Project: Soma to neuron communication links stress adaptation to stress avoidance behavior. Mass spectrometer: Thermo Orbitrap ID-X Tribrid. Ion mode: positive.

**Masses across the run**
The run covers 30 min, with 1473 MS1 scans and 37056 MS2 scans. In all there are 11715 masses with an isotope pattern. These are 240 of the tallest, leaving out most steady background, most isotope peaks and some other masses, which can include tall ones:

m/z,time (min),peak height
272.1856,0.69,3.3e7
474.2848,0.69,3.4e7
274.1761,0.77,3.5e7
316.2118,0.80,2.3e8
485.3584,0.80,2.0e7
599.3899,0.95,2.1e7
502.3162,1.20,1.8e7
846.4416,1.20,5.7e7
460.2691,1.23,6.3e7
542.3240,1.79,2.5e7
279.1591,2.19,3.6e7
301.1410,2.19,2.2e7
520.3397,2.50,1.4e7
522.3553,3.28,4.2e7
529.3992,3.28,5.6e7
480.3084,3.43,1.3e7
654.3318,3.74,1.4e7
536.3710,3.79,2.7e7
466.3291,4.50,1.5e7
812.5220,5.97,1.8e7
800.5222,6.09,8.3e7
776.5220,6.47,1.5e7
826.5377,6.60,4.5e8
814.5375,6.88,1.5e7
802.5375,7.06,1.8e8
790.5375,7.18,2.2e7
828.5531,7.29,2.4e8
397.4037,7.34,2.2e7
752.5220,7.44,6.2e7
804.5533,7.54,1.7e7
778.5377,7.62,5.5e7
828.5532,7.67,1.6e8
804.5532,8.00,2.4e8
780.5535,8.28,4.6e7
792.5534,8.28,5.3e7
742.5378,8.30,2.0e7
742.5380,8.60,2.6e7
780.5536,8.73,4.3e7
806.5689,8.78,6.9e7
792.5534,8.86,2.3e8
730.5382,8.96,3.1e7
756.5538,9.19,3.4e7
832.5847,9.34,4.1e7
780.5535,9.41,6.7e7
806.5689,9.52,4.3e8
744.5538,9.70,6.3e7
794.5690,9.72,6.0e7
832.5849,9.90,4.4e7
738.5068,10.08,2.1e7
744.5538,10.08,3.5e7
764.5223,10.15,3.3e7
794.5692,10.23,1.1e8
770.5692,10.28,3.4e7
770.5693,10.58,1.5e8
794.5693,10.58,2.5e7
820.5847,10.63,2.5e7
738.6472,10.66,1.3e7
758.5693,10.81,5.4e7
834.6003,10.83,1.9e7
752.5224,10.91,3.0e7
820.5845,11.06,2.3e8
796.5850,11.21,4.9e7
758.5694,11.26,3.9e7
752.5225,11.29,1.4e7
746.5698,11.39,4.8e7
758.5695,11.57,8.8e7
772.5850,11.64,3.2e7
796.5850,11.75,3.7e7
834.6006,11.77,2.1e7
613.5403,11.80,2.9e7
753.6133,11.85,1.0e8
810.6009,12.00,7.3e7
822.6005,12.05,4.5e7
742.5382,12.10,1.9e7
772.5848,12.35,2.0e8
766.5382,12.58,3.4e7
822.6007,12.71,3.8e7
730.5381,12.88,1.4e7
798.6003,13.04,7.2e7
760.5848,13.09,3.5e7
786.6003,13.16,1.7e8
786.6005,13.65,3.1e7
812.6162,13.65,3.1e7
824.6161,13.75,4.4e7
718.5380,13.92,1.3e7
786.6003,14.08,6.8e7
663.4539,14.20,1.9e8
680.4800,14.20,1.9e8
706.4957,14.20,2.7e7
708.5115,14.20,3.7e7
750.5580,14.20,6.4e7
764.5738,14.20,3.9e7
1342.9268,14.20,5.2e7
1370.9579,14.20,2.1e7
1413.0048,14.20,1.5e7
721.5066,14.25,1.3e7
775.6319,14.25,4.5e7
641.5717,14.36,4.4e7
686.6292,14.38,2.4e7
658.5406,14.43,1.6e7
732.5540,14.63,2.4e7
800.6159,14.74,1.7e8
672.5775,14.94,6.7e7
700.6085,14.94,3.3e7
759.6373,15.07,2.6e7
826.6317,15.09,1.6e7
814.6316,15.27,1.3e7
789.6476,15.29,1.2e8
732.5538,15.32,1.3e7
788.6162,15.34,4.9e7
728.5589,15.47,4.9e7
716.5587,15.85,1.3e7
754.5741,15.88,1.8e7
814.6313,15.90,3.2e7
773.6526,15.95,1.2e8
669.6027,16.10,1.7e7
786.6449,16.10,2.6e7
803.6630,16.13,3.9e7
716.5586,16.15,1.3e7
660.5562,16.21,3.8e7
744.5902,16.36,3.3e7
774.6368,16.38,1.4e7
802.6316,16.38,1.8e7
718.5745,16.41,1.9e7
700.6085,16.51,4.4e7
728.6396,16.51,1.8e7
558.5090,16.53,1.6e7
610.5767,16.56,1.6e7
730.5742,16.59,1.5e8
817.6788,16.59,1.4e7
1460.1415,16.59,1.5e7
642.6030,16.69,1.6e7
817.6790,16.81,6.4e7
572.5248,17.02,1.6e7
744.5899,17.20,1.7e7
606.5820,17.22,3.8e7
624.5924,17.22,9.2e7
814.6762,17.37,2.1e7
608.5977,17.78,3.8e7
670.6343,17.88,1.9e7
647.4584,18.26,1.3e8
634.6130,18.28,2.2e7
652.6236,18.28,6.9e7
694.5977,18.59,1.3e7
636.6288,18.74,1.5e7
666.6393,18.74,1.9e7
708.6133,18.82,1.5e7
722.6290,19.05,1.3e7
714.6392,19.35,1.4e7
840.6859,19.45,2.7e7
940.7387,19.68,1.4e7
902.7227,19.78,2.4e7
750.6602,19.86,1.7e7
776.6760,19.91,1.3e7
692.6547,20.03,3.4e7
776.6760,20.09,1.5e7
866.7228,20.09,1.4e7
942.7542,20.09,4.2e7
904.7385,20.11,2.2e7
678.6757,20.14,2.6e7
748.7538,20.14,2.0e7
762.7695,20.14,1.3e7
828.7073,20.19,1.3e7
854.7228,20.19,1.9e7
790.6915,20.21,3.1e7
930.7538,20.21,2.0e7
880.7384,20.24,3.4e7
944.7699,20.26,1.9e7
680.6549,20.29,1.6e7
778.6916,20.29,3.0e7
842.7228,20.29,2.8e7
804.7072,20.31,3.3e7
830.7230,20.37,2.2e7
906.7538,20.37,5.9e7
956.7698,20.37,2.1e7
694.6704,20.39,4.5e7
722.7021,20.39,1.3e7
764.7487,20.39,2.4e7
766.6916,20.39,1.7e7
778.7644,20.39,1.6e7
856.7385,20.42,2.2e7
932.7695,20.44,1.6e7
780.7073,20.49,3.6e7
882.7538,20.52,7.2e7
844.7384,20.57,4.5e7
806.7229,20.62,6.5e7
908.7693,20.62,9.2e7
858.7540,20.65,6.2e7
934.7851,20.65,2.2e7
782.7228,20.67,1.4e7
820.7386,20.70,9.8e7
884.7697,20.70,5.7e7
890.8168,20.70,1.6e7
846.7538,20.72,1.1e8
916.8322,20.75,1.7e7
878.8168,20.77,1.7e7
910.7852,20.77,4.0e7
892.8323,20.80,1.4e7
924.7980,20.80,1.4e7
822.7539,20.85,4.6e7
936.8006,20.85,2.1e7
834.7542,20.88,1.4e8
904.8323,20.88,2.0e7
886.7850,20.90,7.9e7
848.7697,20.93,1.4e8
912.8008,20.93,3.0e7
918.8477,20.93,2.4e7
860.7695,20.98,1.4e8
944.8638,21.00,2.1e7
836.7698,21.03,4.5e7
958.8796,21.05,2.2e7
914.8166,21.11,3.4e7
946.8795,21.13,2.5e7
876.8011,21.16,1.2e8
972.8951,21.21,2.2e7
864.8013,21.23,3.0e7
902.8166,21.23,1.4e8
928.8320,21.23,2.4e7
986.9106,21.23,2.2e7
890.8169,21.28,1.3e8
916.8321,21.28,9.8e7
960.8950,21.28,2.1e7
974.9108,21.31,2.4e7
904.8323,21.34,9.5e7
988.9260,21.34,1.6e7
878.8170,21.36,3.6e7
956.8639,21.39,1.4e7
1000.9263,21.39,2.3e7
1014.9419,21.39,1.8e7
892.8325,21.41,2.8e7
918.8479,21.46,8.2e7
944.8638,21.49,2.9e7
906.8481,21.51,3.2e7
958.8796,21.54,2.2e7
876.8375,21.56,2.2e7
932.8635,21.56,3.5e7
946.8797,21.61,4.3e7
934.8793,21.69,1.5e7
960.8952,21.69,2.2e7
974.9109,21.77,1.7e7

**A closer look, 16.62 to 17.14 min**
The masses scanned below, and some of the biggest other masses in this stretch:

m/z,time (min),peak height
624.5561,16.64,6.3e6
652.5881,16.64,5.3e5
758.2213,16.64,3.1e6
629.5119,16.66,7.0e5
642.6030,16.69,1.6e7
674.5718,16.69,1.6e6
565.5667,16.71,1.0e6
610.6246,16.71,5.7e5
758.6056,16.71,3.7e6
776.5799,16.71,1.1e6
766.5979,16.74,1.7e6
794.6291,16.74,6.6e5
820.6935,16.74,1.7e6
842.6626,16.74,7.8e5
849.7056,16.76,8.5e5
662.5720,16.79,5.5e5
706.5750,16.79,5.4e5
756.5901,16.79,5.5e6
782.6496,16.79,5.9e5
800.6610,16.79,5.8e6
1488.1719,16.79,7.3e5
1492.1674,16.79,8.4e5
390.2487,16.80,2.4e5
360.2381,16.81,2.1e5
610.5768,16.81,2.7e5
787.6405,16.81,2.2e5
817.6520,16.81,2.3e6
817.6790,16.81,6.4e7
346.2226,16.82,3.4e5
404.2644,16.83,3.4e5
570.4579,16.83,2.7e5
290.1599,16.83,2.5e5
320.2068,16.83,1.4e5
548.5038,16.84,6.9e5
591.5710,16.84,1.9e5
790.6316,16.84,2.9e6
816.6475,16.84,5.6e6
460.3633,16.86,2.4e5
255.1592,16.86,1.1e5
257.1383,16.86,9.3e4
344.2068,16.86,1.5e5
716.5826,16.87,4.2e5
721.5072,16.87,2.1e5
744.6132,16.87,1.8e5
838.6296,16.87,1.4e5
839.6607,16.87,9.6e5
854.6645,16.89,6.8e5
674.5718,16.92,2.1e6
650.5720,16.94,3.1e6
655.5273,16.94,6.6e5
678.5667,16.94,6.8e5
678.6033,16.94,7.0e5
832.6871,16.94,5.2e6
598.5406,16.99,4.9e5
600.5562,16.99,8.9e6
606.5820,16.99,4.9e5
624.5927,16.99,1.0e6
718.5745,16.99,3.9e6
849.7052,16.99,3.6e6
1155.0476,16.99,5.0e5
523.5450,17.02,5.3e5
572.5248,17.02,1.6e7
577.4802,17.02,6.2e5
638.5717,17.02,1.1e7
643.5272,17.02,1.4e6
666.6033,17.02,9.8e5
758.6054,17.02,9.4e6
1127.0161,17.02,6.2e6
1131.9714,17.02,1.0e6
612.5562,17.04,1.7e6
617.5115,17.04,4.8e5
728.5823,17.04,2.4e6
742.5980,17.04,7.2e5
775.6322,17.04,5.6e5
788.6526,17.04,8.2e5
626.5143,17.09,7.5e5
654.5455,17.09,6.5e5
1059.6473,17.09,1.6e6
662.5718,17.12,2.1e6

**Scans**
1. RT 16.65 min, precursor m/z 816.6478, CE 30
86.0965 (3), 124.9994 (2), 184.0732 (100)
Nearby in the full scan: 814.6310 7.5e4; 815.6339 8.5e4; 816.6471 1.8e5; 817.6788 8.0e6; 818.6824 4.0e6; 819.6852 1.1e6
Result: PC 38:1, C46H90NO8P, [M+H]+; phosphatidylcholine by its class-specific fragments.
Annotated peaks:
  m/z 184.0732 C5H15NO4P+

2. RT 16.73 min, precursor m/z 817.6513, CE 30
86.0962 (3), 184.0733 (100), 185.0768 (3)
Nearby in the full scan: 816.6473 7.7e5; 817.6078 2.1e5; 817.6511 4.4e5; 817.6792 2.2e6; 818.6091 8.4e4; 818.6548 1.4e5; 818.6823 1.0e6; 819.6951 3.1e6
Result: [M+H]+ of PC 38:1, C46H90NO8P. The selected precursor is its M+1 isotope peak. The spectrum may be mixed.

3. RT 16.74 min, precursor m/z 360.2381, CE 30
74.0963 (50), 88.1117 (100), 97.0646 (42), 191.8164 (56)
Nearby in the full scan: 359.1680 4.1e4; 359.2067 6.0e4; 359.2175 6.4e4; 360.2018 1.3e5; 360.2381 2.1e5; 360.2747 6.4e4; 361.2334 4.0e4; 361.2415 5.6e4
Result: Tentative composition C18H34NO6+. A better scan would help confirm this. The spectrum may be mixed.
Annotated peaks:
  m/z 97.0646 C6H9O+
  m/z 88.1117 C5H14N+
  m/z 74.0963 C4H12N+

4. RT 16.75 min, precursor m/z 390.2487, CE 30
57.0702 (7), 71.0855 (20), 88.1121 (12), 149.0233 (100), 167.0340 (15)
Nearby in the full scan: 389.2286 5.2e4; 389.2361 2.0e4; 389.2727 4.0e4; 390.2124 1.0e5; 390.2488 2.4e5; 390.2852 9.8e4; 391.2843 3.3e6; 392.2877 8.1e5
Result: By mass alone: 88.1121 C5H14N+, 71.0855 C5H11+, 57.0702 C4H9+. No formula scored well. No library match.

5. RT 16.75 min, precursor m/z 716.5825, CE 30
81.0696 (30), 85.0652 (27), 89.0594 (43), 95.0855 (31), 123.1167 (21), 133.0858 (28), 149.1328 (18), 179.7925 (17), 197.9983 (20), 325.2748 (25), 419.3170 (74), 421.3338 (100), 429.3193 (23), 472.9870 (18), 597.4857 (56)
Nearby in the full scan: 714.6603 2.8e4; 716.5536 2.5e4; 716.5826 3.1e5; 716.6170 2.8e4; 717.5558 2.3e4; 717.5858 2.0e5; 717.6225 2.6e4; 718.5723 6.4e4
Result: Ion formula C44H78NO6+; adduct and structure open.
Annotated peaks:
  m/z 597.4857 C39H65O4+
  m/z 429.3193 C24H45O6+
  m/z 149.1328 C11H17+
  m/z 123.1167 C9H15+
  m/z 95.0855 C7H11+
  m/z 85.0652 C5H9O+
  m/z 81.0696 C6H9+

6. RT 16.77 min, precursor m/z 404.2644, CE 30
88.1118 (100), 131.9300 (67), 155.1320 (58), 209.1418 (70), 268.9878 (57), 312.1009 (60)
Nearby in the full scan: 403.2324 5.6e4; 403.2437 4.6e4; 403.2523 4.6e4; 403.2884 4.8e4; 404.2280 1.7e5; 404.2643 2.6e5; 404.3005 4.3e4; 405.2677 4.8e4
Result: Tentative composition C20H38NO7+. A better scan would help confirm this. The spectrum may be mixed.

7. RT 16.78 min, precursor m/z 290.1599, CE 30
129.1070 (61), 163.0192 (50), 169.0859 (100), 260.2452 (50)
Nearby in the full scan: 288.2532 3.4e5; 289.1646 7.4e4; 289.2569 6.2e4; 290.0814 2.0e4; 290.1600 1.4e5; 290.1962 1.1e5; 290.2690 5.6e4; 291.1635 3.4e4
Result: Ion formula C13H24NO6+; adduct and structure open. A better scan would help confirm this. The spectrum may be mixed.

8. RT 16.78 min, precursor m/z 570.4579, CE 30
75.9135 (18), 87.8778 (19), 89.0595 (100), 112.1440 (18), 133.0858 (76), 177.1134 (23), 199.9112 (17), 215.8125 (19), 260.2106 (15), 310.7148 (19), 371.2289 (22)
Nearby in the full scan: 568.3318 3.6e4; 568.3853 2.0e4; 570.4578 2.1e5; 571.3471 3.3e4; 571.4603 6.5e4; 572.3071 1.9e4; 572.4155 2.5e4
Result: Ion C29H64NO9+, likely [M+NH4]+ of C29H60O9; structure open. A better scan would help confirm this.
Annotated peaks:
  m/z 133.0858 C6H13O3+
  m/z 89.0595 C4H9O2+

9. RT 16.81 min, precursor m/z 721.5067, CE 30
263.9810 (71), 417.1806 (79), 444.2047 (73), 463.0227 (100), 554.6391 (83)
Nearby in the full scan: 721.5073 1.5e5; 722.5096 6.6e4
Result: Tentative composition C44H70N2O4P+. Another ion of the same compound would help confirm this. Some main peaks are unassigned, so the spectrum may be mixed.

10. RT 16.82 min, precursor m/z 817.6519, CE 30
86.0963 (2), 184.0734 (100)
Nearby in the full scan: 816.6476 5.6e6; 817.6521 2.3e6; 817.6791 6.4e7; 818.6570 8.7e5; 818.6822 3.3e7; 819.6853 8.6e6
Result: [M+H]+ of PC 38:1, C46H90NO8P. The selected precursor is its M+1 isotope peak. The spectrum may be mixed.

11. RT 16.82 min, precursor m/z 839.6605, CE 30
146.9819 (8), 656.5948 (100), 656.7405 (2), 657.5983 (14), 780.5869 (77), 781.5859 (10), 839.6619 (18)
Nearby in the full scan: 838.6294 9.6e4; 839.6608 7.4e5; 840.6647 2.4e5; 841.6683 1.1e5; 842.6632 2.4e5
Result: Likely the lipid SM 41:1;O3 (C46H93N2O7P, [M+Na]+).
Annotated peaks:
  m/z 839.6619 C46H93N2NaO7P+ (precursor)
  m/z 780.5869 C43H84NNaO7P+
  m/z 146.9819 C2H5NaO4P+

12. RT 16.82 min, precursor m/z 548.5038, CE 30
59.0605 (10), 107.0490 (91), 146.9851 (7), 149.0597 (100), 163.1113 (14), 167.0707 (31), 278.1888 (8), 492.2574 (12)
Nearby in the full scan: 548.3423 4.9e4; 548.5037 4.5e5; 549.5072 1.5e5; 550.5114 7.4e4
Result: [M+NH4]+ of C35H62O3; probably Irganox 1076, CCCCCCCCCCCCCCCCCCOC(=O)CCc1cc(C(C)(C)C)c(O)c(C(C)(C)C)c1 or a near isomer.
Annotated peaks:
  m/z 167.0707 C9H11O3+
  m/z 163.1113 C11H15O+
  m/z 149.0597 C9H9O2+
  m/z 107.0490 C7H7O+

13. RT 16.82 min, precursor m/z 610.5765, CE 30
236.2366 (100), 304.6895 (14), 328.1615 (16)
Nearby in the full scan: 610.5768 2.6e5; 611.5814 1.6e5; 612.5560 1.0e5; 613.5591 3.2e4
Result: Tentative composition C38H76NO4+.
Annotated peaks:
  m/z 236.2366 C16H30N+

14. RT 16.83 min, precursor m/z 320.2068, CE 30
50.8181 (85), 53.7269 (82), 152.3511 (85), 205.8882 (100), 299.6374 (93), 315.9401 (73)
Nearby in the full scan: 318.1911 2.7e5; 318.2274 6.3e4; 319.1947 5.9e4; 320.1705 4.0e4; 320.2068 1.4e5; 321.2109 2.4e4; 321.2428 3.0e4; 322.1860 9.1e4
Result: Tentative composition C15H30NO6+. Another ion of the same compound would help confirm this. Some main peaks are unassigned, so the spectrum may be mixed.

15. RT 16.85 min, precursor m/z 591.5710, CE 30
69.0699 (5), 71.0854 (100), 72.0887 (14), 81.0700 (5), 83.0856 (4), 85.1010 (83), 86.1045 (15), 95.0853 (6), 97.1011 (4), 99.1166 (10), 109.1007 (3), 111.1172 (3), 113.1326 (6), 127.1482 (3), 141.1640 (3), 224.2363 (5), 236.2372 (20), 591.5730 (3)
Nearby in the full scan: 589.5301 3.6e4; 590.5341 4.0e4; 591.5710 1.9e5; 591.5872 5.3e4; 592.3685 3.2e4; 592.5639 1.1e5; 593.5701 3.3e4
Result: Formula candidates: C39H75O3+ 0.68. Assuming C39H75O3+: assigned product ions: 113.1326 C8H17+, 99.1166 C7H15+, 95.0853 C7H11+, 85.1010 C6H13+, 81.0700 C6H9+, 71.0854 C5H11+, 69.0699 C5H9+. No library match.

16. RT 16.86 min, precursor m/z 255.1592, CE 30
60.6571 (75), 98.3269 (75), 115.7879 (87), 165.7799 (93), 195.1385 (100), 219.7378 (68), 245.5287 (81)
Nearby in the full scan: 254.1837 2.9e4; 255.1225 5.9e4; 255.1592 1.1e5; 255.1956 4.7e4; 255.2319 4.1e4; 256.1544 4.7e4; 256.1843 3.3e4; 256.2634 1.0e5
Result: Tentative composition C14H23O4+. A better scan would help confirm this. Some main peaks are unassigned, so the spectrum may be mixed. The spectrum may be mixed.

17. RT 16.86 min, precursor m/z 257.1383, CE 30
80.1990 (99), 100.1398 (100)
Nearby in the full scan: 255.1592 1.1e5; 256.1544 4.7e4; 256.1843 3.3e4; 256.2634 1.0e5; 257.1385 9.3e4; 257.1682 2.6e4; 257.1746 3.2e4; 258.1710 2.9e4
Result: Tentative composition C13H21O5+. Another ion of the same compound would help confirm this.

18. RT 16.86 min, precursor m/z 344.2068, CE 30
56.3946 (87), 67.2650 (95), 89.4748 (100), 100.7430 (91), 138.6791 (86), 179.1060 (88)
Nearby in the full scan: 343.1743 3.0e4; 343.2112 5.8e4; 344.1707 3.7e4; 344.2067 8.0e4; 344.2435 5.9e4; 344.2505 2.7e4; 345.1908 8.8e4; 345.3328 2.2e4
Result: Tentative composition C17H30NO6+. Another ion of the same compound would help confirm this. Some main peaks are unassigned, so the spectrum may be mixed. The spectrum may be mixed.

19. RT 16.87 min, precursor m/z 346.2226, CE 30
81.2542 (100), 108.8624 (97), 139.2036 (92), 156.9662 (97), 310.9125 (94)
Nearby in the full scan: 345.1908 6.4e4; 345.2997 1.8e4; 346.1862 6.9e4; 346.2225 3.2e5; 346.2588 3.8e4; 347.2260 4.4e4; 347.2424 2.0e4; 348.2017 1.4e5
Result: Tentative composition C17H32NO6+. A better scan would help confirm this. Some main peaks are unassigned, so the spectrum may be mixed.

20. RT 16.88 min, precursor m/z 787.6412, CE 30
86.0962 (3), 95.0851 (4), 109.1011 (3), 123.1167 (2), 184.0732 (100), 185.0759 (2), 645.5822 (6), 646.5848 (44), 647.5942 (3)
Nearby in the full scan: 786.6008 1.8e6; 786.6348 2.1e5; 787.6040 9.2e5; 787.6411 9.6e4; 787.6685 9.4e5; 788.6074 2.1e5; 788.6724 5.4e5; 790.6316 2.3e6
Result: Tentative composition C45H89NO7P+. The spectrum may be mixed.

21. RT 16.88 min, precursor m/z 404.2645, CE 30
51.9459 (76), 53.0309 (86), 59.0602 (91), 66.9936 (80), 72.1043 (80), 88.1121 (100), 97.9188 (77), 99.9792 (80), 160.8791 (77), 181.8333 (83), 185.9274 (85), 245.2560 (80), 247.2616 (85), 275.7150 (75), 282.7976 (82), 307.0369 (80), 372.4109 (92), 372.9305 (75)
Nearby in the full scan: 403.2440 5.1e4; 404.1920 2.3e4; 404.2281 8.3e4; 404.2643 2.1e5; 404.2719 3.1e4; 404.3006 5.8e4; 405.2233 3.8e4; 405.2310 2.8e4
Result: Tentative composition C20H38NO7+. A better scan would help confirm this. Some main peaks are unassigned, so the spectrum may be mixed.

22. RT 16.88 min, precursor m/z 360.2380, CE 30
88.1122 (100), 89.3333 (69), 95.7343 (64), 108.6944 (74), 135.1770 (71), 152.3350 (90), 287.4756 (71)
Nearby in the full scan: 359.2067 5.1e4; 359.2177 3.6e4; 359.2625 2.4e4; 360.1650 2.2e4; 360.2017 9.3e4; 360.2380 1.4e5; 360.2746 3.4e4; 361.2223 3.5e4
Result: Tentative composition C18H34NO6+. A better scan would help confirm this. Some main peaks are unassigned, so the spectrum may be mixed. The spectrum may be mixed.

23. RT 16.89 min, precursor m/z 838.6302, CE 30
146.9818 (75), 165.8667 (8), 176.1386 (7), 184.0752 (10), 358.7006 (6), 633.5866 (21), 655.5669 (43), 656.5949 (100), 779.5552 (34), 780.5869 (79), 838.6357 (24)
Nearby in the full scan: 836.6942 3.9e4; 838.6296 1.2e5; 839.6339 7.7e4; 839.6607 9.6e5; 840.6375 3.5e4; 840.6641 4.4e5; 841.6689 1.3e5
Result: This mass peaks at the same time as that of scan 1, and together they fit one molecule, C46H90NO8P, as [M+H]+ there and [M+Na]+ here. A weak lead: PC 38:1, C46H90NO8P, [M+Na]+.
Annotated peaks:
  m/z 838.6357 C46H90NNaO8P+ (precursor)
  m/z 779.5552 C43H81NaO8P+
  m/z 655.5669 C43H75O4+
  m/z 184.0752 C12H10NO+
  m/z 146.9818 C2H5NaO4P+

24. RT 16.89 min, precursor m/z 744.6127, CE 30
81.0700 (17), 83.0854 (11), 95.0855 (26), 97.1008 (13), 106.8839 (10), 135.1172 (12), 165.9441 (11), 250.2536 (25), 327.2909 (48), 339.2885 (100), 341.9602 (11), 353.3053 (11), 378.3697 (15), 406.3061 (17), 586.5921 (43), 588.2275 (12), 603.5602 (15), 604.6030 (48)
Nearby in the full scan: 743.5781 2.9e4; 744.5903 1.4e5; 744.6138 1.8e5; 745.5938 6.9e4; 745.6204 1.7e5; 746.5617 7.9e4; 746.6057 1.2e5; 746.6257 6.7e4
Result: Formula candidates: C46H82NO6+ 0.52. Assuming C46H82NO6+: assigned ions: 604.6030 C40H78NO2+, 586.5921 C40H76NO+, 353.3053 C22H41O3+, 339.2885 C21H39O3+, 135.1172 C10H15+, 97.1008 C7H13+, 95.0855 C7H11+, 83.0854 C6H11+, 81.0700 C6H9+. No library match.

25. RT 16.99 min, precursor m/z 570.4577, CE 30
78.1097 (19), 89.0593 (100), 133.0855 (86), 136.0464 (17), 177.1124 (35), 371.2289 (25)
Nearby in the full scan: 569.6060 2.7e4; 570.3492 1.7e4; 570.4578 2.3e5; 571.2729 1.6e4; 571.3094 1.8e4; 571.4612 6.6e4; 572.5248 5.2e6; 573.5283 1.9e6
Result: Ion C29H64NO9+, likely [M+NH4]+ of C29H60O9; structure open. Class: Organooxygen compounds.
Annotated peaks:
  m/z 177.1124 C8H17O4+
  m/z 133.0855 C6H13O3+
  m/z 89.0593 C4H9O2+
Ranked candidates for C29H60O9 [M+NH4]+:
  CCCCCCCCCCCC(C)OCCOCCOCCOCCOCCOCCOCCOCCO, p=0.26
  CCCCCCCCCCCCCOCCOCCOCCOCCOCCOCCOCCOCCO, p=0.14
  CCCCCCCCCCC(CC)OCCOCCOCCOCCOCCOCCOCCOCCO (in silico), p=0.04
  CCCCCCC(CCCCCC)OCCOCCOCCOCCOCCOCCOCCOCCO (in silico), p=0.03
  not listed, p=0.53

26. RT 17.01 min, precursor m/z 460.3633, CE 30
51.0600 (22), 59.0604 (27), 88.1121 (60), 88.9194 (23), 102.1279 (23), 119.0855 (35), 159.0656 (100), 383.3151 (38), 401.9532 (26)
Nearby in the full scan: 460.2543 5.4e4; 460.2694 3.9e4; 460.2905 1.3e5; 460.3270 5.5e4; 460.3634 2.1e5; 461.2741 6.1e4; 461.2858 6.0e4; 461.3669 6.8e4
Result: Ion formula C25H50NO6+; adduct and structure open. Class: Glycerolipids.
Annotated peaks:
  m/z 383.3151 C23H43O4+
  m/z 159.0656 C7H11O4+
  m/z 119.0855 C9H11+

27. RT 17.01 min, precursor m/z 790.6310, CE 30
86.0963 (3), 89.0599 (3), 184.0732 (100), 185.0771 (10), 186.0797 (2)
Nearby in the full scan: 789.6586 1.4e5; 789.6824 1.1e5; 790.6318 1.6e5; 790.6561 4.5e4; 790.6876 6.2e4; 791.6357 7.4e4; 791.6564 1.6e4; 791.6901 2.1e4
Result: [M+H]+ of PC 36:0, C44H88NO8P (rule-based lipid annotation). Only the total of carbons and double bonds is known.
Annotated peaks:
  m/z 184.0732 C5H15NO4P+

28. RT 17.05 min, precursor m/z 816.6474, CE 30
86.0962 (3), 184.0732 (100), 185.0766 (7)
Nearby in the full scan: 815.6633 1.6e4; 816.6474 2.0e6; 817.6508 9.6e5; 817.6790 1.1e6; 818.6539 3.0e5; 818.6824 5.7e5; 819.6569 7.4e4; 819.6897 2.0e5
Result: Level 3: PC 38:1 | C46H90NO8P | [M+H]+.
Annotated peaks:
  m/z 184.0732 C5H15NO4P+

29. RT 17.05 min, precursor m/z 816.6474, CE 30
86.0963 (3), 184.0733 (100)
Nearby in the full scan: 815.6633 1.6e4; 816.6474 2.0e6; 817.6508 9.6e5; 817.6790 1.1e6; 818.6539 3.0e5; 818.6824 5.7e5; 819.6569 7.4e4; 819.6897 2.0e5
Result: Ion C46H91NO8P+, likely [M+H]+ of C46H90NO8P; structure open. Class: Glycerophospholipids.
Annotated peaks:
  m/z 184.0733 C5H15NO4P+

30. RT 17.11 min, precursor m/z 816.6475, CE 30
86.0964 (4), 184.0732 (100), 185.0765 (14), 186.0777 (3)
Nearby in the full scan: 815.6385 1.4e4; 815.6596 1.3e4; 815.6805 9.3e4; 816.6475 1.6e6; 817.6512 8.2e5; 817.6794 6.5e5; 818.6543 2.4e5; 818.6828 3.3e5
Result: PC 38:1, C46H90NO8P, [M+H]+; phosphatidylcholine by its class-specific fragments.
Annotated peaks:
  m/z 184.0732 C5H15NO4P+
  m/z 86.0964 C5H12N+

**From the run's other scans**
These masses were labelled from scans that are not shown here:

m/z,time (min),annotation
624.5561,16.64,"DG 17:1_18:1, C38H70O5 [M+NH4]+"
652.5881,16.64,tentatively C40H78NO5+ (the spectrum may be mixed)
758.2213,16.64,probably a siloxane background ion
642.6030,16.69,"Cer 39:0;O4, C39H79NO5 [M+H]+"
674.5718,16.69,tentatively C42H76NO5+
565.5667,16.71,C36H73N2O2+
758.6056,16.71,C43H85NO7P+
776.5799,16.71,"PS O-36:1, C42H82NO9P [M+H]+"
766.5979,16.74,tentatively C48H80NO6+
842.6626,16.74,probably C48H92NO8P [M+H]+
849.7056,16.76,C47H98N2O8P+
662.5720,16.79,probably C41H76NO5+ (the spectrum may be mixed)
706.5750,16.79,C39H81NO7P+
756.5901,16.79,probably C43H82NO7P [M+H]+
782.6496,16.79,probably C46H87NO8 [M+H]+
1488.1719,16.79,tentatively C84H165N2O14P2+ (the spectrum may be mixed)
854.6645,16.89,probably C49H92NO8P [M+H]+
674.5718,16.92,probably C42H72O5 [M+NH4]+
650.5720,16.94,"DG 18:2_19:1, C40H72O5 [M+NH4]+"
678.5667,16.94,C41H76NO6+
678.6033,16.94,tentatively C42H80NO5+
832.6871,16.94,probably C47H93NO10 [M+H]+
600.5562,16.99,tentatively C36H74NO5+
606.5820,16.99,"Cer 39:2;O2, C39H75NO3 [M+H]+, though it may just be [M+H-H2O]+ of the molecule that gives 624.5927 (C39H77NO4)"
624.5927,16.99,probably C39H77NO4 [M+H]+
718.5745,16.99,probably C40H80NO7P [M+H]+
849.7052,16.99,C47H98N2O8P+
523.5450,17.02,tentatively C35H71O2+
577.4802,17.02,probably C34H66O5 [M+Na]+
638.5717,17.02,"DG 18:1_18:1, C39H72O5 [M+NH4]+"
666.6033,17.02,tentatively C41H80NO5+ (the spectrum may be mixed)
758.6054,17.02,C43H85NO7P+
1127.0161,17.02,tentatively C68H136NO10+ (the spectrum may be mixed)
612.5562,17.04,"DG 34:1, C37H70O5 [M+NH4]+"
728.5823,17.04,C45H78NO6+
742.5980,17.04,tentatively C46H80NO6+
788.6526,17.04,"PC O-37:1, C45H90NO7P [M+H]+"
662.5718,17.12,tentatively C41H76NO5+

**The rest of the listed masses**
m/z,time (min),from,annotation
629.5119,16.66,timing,probably [M+Na]+ of the molecule that gives 624.5561 (DG 17:1_18:1)
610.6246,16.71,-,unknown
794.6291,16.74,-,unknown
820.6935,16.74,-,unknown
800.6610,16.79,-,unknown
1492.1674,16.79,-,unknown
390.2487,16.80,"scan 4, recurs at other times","unknown (perhaps background, or a peak's tail)"
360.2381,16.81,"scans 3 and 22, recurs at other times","tentatively C18H34NO6+ (the spectrum may be mixed) (perhaps background, or a peak's tail)"
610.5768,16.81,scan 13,tentatively C38H76NO4+
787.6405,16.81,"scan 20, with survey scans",probably an isotope peak of 786.6364
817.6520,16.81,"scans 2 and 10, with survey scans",probably an isotope peak of 816.6475
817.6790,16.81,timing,probably [M+H]+ of the molecule that gives 839.6607 (likely SM 41:1;O3)
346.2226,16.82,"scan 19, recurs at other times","tentatively C17H32NO6+ (the spectrum may be mixed) (perhaps background, or a peak's tail)"
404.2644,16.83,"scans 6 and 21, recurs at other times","tentatively C20H38NO7+ (the spectrum may be mixed) (perhaps background, or a peak's tail)"
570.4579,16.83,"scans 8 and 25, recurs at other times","probably C29H60O9 [M+NH4]+ (perhaps background, or a peak's tail)"
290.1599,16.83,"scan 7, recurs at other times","probably C13H24NO6+ (the spectrum may be mixed) (perhaps background, or a peak's tail)"
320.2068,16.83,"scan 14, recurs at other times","tentatively C15H30NO6+ (the spectrum may be mixed) (perhaps background, or a peak's tail)"
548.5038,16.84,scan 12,"likely Irganox 1076 or an isomer, C35H62O3 [M+NH4]+, usually a lab contaminant"
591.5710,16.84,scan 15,unknown
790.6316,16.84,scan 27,"PC 36:0, C44H88NO8P [M+H]+"
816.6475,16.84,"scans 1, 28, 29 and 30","PC 38:1, C46H90NO8P [M+H]+"
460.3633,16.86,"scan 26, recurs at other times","C25H50NO6+ (perhaps background, or a peak's tail)"
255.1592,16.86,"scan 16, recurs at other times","tentatively C14H23O4+ (the spectrum may be mixed) (perhaps background, or a peak's tail)"
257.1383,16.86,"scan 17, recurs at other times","tentatively C13H21O5+ (perhaps background, or a peak's tail)"
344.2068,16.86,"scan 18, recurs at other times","tentatively C17H30NO6+ (the spectrum may be mixed) (perhaps background, or a peak's tail)"
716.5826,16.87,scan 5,C44H78NO6+
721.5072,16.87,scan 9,tentatively C44H70N2O4P+ (the spectrum may be mixed)
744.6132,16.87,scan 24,unknown
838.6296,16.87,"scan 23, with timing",probably [M+Na]+ of the molecule that gives 816.6475 (PC 38:1)
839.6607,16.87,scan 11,"likely SM 41:1;O3, C46H93N2O7P [M+Na]+"
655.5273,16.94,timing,probably [M+Na]+ of the molecule that gives 650.5720 (DG 18:2_19:1)
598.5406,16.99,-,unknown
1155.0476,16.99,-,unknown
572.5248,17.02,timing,probably [M+NH4]+ of the molecule that gives 577.4802 (C34H66O5)
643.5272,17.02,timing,probably [M+Na]+ of the molecule that gives 638.5717 (DG 18:1_18:1)
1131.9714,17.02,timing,probably [2M+Na]+ of the molecule that gives 577.4802 (C34H66O5)
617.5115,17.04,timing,probably [M+Na]+ of the molecule that gives 612.5562 (DG 34:1)
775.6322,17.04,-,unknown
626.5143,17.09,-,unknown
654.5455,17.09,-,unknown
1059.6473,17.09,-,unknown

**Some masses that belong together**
- At 16.64 min, 2 masses probably come from one molecule, DG 17:1_18:1 (C38H70O5): 624.5561 [M+NH4]+ and 629.5119 [M+Na]+.
- At 16.84 min, 2 masses probably come from one molecule, PC 38:1 (C46H90NO8P): 816.6475 [M+H]+ and 838.6296 [M+Na]+.
- At 16.87 min, 2 masses probably come from one molecule, likely SM 41:1;O3 (C46H93N2O7P): 839.6607 [M+Na]+ and 817.6790 [M+H]+.
- At 16.94 min, 2 masses probably come from one molecule, DG 18:2_19:1 (C40H72O5): 650.5720 [M+NH4]+ and 655.5273 [M+Na]+.
- At 17.02 min, 2 masses probably come from one molecule, DG 18:1_18:1 (C39H72O5): 638.5717 [M+NH4]+ and 643.5272 [M+Na]+.
- At 17.02 min, 3 masses probably come from one molecule, C34H66O5: 577.4802 [M+Na]+, 572.5248 [M+NH4]+ and 1131.9714 [2M+Na]+.
- At 17.04 min, 2 masses probably come from one molecule, DG 34:1 (C37H70O5): 612.5562 [M+NH4]+ and 617.5115 [M+Na]+.